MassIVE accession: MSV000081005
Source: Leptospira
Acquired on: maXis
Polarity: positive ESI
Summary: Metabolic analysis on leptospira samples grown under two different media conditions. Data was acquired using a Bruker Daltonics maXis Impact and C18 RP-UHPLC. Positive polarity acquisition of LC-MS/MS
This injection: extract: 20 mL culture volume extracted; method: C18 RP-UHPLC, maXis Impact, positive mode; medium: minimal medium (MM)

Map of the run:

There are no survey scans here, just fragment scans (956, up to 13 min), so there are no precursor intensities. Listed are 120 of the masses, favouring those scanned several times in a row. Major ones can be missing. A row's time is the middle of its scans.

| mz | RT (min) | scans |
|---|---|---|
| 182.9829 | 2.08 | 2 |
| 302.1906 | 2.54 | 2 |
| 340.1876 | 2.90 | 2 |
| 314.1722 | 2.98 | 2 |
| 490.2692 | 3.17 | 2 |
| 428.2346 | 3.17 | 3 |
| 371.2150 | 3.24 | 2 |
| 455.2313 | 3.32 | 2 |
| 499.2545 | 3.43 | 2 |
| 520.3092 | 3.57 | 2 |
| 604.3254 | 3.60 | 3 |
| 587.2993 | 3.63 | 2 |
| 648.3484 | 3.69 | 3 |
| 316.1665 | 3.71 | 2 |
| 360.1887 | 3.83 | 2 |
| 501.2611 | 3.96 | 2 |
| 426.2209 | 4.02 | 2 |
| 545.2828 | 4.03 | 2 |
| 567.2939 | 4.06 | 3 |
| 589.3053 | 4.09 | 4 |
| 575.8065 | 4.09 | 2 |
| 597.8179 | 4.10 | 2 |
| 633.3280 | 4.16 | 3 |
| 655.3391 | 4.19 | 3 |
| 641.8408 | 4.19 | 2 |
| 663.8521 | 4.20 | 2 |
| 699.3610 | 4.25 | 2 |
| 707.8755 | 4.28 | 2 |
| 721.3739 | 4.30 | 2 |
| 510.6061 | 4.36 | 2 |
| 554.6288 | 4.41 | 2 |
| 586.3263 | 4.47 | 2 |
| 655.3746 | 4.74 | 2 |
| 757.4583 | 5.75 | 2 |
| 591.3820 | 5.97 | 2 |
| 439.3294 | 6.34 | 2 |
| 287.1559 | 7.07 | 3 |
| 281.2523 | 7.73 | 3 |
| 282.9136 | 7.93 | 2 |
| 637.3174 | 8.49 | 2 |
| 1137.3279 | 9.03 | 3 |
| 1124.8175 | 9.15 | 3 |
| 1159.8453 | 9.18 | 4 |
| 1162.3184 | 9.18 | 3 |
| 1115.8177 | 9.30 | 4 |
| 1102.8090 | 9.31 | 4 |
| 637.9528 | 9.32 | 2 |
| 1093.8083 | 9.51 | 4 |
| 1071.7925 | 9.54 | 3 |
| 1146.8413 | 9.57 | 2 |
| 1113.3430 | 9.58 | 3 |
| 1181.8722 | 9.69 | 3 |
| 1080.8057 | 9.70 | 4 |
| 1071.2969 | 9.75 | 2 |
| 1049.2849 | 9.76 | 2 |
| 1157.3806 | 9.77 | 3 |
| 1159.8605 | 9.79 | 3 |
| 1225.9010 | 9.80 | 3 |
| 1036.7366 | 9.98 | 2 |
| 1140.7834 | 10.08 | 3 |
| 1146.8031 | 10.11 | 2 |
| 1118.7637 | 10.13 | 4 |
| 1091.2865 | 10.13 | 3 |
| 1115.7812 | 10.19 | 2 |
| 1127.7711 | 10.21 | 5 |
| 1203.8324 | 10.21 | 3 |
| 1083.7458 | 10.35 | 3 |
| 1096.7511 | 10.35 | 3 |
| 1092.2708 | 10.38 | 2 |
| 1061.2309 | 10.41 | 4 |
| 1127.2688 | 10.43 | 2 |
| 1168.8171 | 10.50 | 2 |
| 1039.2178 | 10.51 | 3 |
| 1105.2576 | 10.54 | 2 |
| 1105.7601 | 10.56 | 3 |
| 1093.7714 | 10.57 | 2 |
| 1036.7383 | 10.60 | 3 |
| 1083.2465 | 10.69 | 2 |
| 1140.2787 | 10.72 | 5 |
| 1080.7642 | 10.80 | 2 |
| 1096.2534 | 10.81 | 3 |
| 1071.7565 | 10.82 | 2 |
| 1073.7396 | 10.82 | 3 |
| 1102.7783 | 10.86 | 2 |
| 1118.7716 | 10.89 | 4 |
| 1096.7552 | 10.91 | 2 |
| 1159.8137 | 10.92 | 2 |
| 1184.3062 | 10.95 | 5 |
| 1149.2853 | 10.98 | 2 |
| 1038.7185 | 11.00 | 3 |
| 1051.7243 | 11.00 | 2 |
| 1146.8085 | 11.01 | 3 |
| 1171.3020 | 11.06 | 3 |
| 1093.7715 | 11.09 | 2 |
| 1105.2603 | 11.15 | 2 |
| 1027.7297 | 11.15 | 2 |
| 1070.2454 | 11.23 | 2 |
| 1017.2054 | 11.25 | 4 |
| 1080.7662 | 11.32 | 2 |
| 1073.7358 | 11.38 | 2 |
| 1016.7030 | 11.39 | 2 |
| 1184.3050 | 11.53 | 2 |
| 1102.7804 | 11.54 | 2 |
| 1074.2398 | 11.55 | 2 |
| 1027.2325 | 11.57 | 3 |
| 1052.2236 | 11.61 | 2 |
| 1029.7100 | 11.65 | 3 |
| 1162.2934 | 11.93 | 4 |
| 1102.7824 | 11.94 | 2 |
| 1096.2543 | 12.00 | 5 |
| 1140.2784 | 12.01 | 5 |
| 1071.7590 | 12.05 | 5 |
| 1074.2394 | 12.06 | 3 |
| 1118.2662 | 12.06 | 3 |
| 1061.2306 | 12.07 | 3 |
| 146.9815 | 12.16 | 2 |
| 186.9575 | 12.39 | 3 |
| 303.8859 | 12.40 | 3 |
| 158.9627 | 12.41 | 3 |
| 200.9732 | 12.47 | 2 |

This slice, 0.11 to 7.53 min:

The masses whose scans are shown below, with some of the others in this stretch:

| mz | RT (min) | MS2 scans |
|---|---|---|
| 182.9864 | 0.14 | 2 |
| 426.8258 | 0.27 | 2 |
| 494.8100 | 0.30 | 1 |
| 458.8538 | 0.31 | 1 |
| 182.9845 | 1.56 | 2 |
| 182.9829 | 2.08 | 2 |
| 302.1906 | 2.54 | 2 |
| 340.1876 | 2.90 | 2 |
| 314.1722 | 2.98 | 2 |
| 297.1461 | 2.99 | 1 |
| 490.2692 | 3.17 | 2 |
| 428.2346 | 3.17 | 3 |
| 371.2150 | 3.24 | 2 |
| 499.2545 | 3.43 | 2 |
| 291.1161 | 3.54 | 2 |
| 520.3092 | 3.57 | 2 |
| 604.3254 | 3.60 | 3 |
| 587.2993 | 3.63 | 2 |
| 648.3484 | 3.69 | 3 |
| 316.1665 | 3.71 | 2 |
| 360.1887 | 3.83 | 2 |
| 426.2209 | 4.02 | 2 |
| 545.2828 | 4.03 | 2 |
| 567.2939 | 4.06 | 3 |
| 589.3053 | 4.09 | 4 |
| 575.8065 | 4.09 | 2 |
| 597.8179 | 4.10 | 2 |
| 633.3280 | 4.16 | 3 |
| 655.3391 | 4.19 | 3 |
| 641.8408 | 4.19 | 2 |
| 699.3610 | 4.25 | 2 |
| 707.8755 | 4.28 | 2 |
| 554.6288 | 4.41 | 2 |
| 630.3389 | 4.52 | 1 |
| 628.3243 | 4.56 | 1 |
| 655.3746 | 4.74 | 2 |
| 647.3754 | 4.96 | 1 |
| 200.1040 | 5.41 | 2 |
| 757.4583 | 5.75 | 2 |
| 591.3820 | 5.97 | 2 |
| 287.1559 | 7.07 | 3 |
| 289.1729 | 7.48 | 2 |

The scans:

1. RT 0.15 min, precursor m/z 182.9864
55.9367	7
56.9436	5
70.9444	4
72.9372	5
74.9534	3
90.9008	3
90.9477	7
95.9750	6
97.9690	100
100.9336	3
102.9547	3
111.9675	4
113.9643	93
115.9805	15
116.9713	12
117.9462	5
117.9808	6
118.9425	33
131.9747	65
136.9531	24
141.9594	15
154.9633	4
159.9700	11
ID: Reads as inorganic or metal-containing ion.

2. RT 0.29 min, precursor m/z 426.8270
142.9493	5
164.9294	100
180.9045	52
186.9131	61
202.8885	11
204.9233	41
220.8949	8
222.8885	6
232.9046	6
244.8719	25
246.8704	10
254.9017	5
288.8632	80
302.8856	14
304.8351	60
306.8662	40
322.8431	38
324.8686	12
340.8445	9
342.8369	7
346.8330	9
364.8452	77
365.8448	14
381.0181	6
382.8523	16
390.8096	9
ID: Reads as inorganic or metal-containing ion.

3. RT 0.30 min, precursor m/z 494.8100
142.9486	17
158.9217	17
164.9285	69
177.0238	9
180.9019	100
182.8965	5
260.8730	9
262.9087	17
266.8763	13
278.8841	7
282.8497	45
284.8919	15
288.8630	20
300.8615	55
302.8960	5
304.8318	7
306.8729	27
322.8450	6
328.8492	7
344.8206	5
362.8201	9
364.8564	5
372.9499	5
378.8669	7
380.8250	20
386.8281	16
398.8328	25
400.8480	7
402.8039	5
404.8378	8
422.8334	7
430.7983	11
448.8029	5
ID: Reads as inorganic or metal-containing ion. A better scan would help confirm this.

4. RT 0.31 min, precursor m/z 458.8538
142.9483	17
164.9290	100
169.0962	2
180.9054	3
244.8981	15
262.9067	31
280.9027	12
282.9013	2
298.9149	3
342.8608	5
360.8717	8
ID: Reads as inorganic or metal-containing ion.

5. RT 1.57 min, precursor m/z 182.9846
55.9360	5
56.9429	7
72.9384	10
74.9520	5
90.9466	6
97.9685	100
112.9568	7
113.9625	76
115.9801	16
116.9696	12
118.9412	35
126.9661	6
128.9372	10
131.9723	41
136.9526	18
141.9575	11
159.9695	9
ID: Reads as inorganic or metal-containing ion.

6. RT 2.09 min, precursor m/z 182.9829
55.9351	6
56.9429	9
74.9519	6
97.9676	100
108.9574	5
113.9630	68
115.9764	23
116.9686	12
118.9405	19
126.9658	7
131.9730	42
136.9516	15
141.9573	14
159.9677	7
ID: Reads as inorganic or metal-containing ion.

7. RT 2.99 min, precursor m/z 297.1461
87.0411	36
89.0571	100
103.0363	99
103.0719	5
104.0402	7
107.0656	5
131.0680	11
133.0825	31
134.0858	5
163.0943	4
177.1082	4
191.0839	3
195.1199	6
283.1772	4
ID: Probably not a sample metabolite as such: magnesium adduct ion, MgC10H24N3O4Na+.

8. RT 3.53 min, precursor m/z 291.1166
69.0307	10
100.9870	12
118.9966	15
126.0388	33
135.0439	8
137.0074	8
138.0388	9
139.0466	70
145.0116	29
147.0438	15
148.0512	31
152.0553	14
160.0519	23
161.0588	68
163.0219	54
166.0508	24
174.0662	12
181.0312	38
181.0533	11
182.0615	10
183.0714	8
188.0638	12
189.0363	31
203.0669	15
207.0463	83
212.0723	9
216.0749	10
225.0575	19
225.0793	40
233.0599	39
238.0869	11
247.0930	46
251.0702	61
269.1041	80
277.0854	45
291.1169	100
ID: Probably not a sample metabolite as such: calcium adduct ion, CaC11H25NO3S+.

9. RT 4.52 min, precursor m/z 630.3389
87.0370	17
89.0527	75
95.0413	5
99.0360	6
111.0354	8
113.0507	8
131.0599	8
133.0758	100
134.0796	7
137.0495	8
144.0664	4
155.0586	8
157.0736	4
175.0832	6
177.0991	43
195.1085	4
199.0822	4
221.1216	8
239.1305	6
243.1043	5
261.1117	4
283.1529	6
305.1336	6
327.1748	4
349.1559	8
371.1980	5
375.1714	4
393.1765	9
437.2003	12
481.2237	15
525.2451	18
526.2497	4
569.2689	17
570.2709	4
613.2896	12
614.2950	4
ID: Best ion formula, uncertain: C34H42N7O5+. The selected precursor is its M+2 isotope peak.

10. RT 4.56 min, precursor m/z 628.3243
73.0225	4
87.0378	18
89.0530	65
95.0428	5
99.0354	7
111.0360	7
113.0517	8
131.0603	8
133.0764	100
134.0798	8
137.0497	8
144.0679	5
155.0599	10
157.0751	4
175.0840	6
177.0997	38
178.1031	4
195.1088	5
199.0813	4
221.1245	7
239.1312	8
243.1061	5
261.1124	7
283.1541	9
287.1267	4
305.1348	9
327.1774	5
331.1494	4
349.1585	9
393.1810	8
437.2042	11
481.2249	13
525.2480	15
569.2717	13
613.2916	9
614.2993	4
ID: Best ion formula, uncertain: C34H42N7O5+.
Annotated peaks: m/z 131.0603 C8H7N2+; m/z 155.0599 C10H7N2+; m/z 195.1088 C5H15N4O4+; m/z 221.1245 C7H17N4O4+; m/z 239.1312 C14H15N4+; m/z 525.2480 C31H33N4O4+ (C3H9N3O lost); m/z 569.2717 C33H37N4O5+ (CH5N3 lost)

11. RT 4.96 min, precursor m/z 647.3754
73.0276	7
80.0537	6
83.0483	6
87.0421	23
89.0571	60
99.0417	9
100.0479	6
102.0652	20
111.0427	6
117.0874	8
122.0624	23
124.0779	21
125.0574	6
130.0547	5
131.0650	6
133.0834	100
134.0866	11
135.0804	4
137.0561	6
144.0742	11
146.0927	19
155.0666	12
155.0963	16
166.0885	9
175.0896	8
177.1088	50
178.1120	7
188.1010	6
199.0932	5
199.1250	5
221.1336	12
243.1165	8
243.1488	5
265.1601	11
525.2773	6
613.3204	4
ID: Best ion formula, uncertain: C34H56NaO10+. The call may need more than this one scan. Much of the strong signal is not assigned to this ion.

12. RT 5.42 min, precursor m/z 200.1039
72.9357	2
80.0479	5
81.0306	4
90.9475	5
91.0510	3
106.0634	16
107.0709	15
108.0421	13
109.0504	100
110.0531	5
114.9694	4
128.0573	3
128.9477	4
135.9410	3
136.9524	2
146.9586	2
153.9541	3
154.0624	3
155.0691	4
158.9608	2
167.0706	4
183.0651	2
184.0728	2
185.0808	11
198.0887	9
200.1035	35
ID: Best ion formula, uncertain: C8H14N3O3+. Much of the strong signal is not assigned to this ion.

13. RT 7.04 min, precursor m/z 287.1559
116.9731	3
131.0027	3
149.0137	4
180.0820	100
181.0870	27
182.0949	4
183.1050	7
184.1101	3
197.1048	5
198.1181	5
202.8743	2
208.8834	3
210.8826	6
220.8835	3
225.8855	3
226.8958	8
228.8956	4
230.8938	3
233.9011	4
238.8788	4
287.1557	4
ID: Best ion formula, uncertain: C20H19N2+.
Annotated peaks: m/z 180.0820 C13H10N+ (C7H9N lost); m/z 182.0949 C13H12N+ (C7H7N lost); m/z 287.1557 C20H19N2+ precursor

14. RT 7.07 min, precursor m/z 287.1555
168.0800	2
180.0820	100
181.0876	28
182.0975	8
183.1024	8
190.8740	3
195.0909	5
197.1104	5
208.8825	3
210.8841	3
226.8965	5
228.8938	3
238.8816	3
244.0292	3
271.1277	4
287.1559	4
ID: Best ion formula, uncertain: C20H19N2+.
Annotated peaks: m/z 180.0820 C13H10N+ (C7H9N lost); m/z 182.0975 C13H12N+ (C7H7N lost); m/z 195.0909 C13H11N2+ (C7H8 lost); m/z 287.1559 C20H19N2+ precursor

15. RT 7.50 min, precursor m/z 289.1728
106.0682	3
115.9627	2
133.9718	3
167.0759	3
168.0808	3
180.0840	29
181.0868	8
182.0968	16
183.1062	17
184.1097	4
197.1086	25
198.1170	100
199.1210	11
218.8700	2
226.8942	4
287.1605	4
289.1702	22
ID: [M+H]+ of C20H20N2; best candidate, uncertain: DTPD, Cc1ccccc1Nc1ccc(Nc2ccccc2C)cc1. Likely class: Benzene and substituted derivatives.
Annotated peaks: m/z 182.0968 C13H12N+ (C7H9N lost); m/z 197.1086 C13H13N2+ (C7H8 lost); m/z 289.1702 C20H21N2+ precursor
Structure candidates for C20H20N2 [M+H]+, most likely first: DTPD, Cc1ccccc1Nc1ccc(Nc2ccccc2C)cc1, p=0.67; 1-N,4-N-bis(4-methylphenyl)benzene-1,4-diamine, Cc1ccc(Nc2ccc(Nc3ccc(C)cc3)cc2)cc1, p=0.08; 1-N,4-N-bis(3-methylphenyl)benzene-1,4-diamine, Cc1cccc(Nc2ccc(Nc3cccc(C)c3)cc2)c1, p=0.03; something else, p=0.22

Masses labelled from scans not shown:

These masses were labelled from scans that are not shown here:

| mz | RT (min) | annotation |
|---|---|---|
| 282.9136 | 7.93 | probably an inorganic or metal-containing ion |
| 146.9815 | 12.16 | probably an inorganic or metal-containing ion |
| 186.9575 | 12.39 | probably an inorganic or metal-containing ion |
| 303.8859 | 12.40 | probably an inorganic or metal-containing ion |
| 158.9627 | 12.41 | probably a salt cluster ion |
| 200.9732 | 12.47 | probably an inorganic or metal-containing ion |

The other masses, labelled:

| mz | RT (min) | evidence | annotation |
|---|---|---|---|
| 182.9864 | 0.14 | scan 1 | probably an inorganic or metal-containing ion |
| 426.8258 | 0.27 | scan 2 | probably an inorganic or metal-containing ion |
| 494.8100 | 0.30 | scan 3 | probably an inorganic or metal-containing ion |
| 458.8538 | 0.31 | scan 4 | probably an inorganic or metal-containing ion |
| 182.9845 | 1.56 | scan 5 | probably an inorganic or metal-containing ion |
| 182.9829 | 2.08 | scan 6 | probably an inorganic or metal-containing ion |
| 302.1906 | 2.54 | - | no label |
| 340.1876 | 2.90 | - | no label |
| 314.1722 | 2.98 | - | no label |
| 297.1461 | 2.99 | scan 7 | probably a magnesium adduct ion |
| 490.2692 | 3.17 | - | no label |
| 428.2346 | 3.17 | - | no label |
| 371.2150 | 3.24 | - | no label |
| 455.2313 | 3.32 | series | likely a PEG-type polymer or detergent, one of a series 44.026 Da apart in neutral mass |
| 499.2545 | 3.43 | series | likely a PEG-type polymer or detergent, one of a series 44.026 Da apart in neutral mass |
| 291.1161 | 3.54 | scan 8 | probably a calcium adduct ion, in a PEG-type series, so probably a contaminant |
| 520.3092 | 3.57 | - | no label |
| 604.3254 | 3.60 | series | likely a PEG-type polymer or detergent, one of a series 44.026 Da apart in neutral mass |
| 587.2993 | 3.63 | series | likely a PEG-type polymer or detergent, one of a series 44.026 Da apart in neutral mass |
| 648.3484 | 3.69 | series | likely a PEG-type polymer or detergent, one of a series 44.026 Da apart in neutral mass |
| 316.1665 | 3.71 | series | likely a PEG-type polymer or detergent, one of a series 44.026 Da apart in neutral mass |
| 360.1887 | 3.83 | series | likely a PEG-type polymer or detergent, one of a series 44.026 Da apart in neutral mass |
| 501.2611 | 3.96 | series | likely a PEG-type polymer or detergent, one of a series 44.026 Da apart in neutral mass |
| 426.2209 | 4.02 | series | likely a PEG-type polymer or detergent, one of a series 44.026 Da apart in neutral mass |
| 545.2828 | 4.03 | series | likely a PEG-type polymer or detergent, one of a series 44.026 Da apart in neutral mass |
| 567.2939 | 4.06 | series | likely a PEG-type polymer or detergent, one of a series 44.026 Da apart in neutral mass |
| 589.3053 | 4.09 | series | likely a PEG-type polymer or detergent, one of a series 44.026 Da apart in neutral mass |
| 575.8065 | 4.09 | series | likely a PEG-type polymer or detergent, one of a series 44.026 Da apart in neutral mass |
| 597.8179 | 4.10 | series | likely a PEG-type polymer or detergent, one of a series 44.026 Da apart in neutral mass |
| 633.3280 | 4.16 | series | likely a PEG-type polymer or detergent, one of a series 44.026 Da apart in neutral mass |
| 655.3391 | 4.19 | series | likely a PEG-type polymer or detergent, one of a series 44.026 Da apart in neutral mass |
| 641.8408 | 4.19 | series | likely a PEG-type polymer or detergent, one of a series 44.026 Da apart in neutral mass |
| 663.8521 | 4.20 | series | likely a PEG-type polymer or detergent, one of a series 44.026 Da apart in neutral mass |
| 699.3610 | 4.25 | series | likely a PEG-type polymer or detergent, one of a series 44.026 Da apart in neutral mass |
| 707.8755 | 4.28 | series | likely a PEG-type polymer or detergent, one of a series 44.026 Da apart in neutral mass |
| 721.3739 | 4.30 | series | likely a PEG-type polymer or detergent, one of a series 44.026 Da apart in neutral mass |
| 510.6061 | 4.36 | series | likely a PEG-type polymer or detergent, one of a series 44.026 Da apart in neutral mass |
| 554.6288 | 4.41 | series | likely a PEG-type polymer or detergent, one of a series 44.026 Da apart in neutral mass |
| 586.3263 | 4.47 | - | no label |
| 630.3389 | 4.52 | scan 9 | perhaps an isotope peak of C34H42N7O5+ |
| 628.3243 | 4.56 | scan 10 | tentatively C34H42N7O5+ |
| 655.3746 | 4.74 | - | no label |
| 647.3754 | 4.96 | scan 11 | tentatively C34H56NaO10+ (the spectrum may be mixed) |
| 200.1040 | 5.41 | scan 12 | tentatively C8H14N3O3+ (the spectrum may be mixed) |
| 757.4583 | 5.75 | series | likely a PEG-type polymer or detergent, one of a series 44.026 Da apart in neutral mass |
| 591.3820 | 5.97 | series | likely a PEG-type polymer or detergent, one of a series 44.026 Da apart in neutral mass |
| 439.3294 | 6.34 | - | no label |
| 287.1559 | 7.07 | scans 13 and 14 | tentatively C20H19N2+ |
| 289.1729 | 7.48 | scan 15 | tentatively DTPD, C20H20N2 [M+H]+, usually a lab contaminant |
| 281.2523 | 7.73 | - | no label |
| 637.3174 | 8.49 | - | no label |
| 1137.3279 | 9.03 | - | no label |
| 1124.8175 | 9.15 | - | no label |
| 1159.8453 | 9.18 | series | likely a PEG-type polymer or detergent, one of a series 44.026 Da apart in neutral mass |
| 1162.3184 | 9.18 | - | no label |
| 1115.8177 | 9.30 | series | likely a PEG-type polymer or detergent, one of a series 44.026 Da apart in neutral mass |
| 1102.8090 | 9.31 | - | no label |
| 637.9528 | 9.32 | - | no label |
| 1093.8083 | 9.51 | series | likely a PEG-type polymer or detergent, one of a series 44.026 Da apart in neutral mass |
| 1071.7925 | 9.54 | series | likely a PEG-type polymer or detergent, one of a series 44.026 Da apart in neutral mass |
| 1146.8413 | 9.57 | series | likely a PEG-type polymer or detergent, one of a series 44.026 Da apart in neutral mass |
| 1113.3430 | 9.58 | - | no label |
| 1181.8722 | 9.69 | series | likely a PEG-type polymer or detergent, one of a series 44.026 Da apart in neutral mass |
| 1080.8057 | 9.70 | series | likely a PEG-type polymer or detergent, one of a series 44.026 Da apart in neutral mass |
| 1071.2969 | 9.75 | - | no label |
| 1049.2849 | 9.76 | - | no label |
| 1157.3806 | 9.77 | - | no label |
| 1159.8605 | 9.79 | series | likely a PEG-type polymer or detergent, one of a series 44.026 Da apart in neutral mass |
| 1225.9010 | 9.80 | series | likely a PEG-type polymer or detergent, one of a series 44.026 Da apart in neutral mass |
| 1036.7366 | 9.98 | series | likely a PEG-type polymer or detergent, one of a series 44.026 Da apart in neutral mass |
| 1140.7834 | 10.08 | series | likely a PEG-type polymer or detergent, one of a series 44.026 Da apart in neutral mass |
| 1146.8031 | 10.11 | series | likely a PEG-type polymer or detergent, one of a series 44.026 Da apart in neutral mass |
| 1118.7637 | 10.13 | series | likely a PEG-type polymer or detergent, one of a series 44.026 Da apart in neutral mass |
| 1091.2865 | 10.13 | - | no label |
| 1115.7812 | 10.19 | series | likely a PEG-type polymer or detergent, one of a series 44.026 Da apart in neutral mass |
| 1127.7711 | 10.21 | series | likely a PEG-type polymer or detergent, one of a series 44.026 Da apart in neutral mass |
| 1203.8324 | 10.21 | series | likely a PEG-type polymer or detergent, one of a series 44.026 Da apart in neutral mass |
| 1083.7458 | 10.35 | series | likely a PEG-type polymer or detergent, one of a series 44.026 Da apart in neutral mass |
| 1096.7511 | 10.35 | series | likely a PEG-type polymer or detergent, one of a series 44.026 Da apart in neutral mass |
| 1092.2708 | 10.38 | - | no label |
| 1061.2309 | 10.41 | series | likely a PEG-type polymer or detergent, one of a series 44.026 Da apart in neutral mass |
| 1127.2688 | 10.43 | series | likely a PEG-type polymer or detergent, one of a series 44.026 Da apart in neutral mass |
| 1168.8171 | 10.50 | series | likely a PEG-type polymer or detergent, one of a series 44.026 Da apart in neutral mass |
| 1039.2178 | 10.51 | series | likely a PEG-type polymer or detergent, one of a series 44.026 Da apart in neutral mass |
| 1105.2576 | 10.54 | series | likely a PEG-type polymer or detergent, one of a series 44.026 Da apart in neutral mass |
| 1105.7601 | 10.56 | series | likely a PEG-type polymer or detergent, one of a series 44.026 Da apart in neutral mass |
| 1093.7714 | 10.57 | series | likely a PEG-type polymer or detergent, one of a series 44.026 Da apart in neutral mass |
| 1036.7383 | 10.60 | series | likely a PEG-type polymer or detergent, one of a series 44.026 Da apart in neutral mass |
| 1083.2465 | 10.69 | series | likely a PEG-type polymer or detergent, one of a series 44.026 Da apart in neutral mass |
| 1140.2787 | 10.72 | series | likely a PEG-type polymer or detergent, one of a series 44.026 Da apart in neutral mass |
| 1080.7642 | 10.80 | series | likely a PEG-type polymer or detergent, one of a series 44.026 Da apart in neutral mass |
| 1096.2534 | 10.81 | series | likely a PEG-type polymer or detergent, one of a series 44.026 Da apart in neutral mass |
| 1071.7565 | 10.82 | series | likely a PEG-type polymer or detergent, one of a series 44.026 Da apart in neutral mass |
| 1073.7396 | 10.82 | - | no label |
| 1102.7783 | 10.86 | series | likely a PEG-type polymer or detergent, one of a series 44.026 Da apart in neutral mass |
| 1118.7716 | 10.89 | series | likely a PEG-type polymer or detergent, one of a series 44.026 Da apart in neutral mass |
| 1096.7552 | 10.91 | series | likely a PEG-type polymer or detergent, one of a series 44.026 Da apart in neutral mass |
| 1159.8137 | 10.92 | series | likely a PEG-type polymer or detergent, one of a series 44.026 Da apart in neutral mass |
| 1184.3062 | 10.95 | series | likely a PEG-type polymer or detergent, one of a series 44.026 Da apart in neutral mass |
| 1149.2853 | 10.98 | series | likely a PEG-type polymer or detergent, one of a series 44.026 Da apart in neutral mass |
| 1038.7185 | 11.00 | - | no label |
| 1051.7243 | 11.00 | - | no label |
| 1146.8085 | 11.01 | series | likely a PEG-type polymer or detergent, one of a series 44.026 Da apart in neutral mass |
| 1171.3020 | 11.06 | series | likely a PEG-type polymer or detergent, one of a series 44.026 Da apart in neutral mass |
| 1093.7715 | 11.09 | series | likely a PEG-type polymer or detergent, one of a series 44.026 Da apart in neutral mass |
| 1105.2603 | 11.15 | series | likely a PEG-type polymer or detergent, one of a series 44.026 Da apart in neutral mass |
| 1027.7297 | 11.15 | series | likely a PEG-type polymer or detergent, one of a series 44.026 Da apart in neutral mass |
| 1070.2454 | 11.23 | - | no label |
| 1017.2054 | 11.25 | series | likely a PEG-type polymer or detergent, one of a series 44.026 Da apart in neutral mass |
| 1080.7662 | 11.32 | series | likely a PEG-type polymer or detergent, one of a series 44.026 Da apart in neutral mass |
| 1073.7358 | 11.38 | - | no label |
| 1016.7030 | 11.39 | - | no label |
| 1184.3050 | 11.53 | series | likely a PEG-type polymer or detergent, one of a series 44.026 Da apart in neutral mass |
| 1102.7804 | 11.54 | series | likely a PEG-type polymer or detergent, one of a series 44.026 Da apart in neutral mass |
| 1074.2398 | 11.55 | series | likely a PEG-type polymer or detergent, one of a series 44.026 Da apart in neutral mass |
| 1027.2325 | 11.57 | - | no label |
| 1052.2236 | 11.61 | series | likely a PEG-type polymer or detergent, one of a series 44.026 Da apart in neutral mass |
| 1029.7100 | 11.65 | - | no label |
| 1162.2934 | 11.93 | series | likely a PEG-type polymer or detergent, one of a series 44.026 Da apart in neutral mass |
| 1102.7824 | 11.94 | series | likely a PEG-type polymer or detergent, one of a series 44.026 Da apart in neutral mass |
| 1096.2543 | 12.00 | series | likely a PEG-type polymer or detergent, one of a series 44.026 Da apart in neutral mass |
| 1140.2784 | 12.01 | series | likely a PEG-type polymer or detergent, one of a series 44.026 Da apart in neutral mass |
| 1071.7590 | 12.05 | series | likely a PEG-type polymer or detergent, one of a series 44.026 Da apart in neutral mass |
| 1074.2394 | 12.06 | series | likely a PEG-type polymer or detergent, one of a series 44.026 Da apart in neutral mass |
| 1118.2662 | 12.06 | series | likely a PEG-type polymer or detergent, one of a series 44.026 Da apart in neutral mass |
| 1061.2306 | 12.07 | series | likely a PEG-type polymer or detergent, one of a series 44.026 Da apart in neutral mass |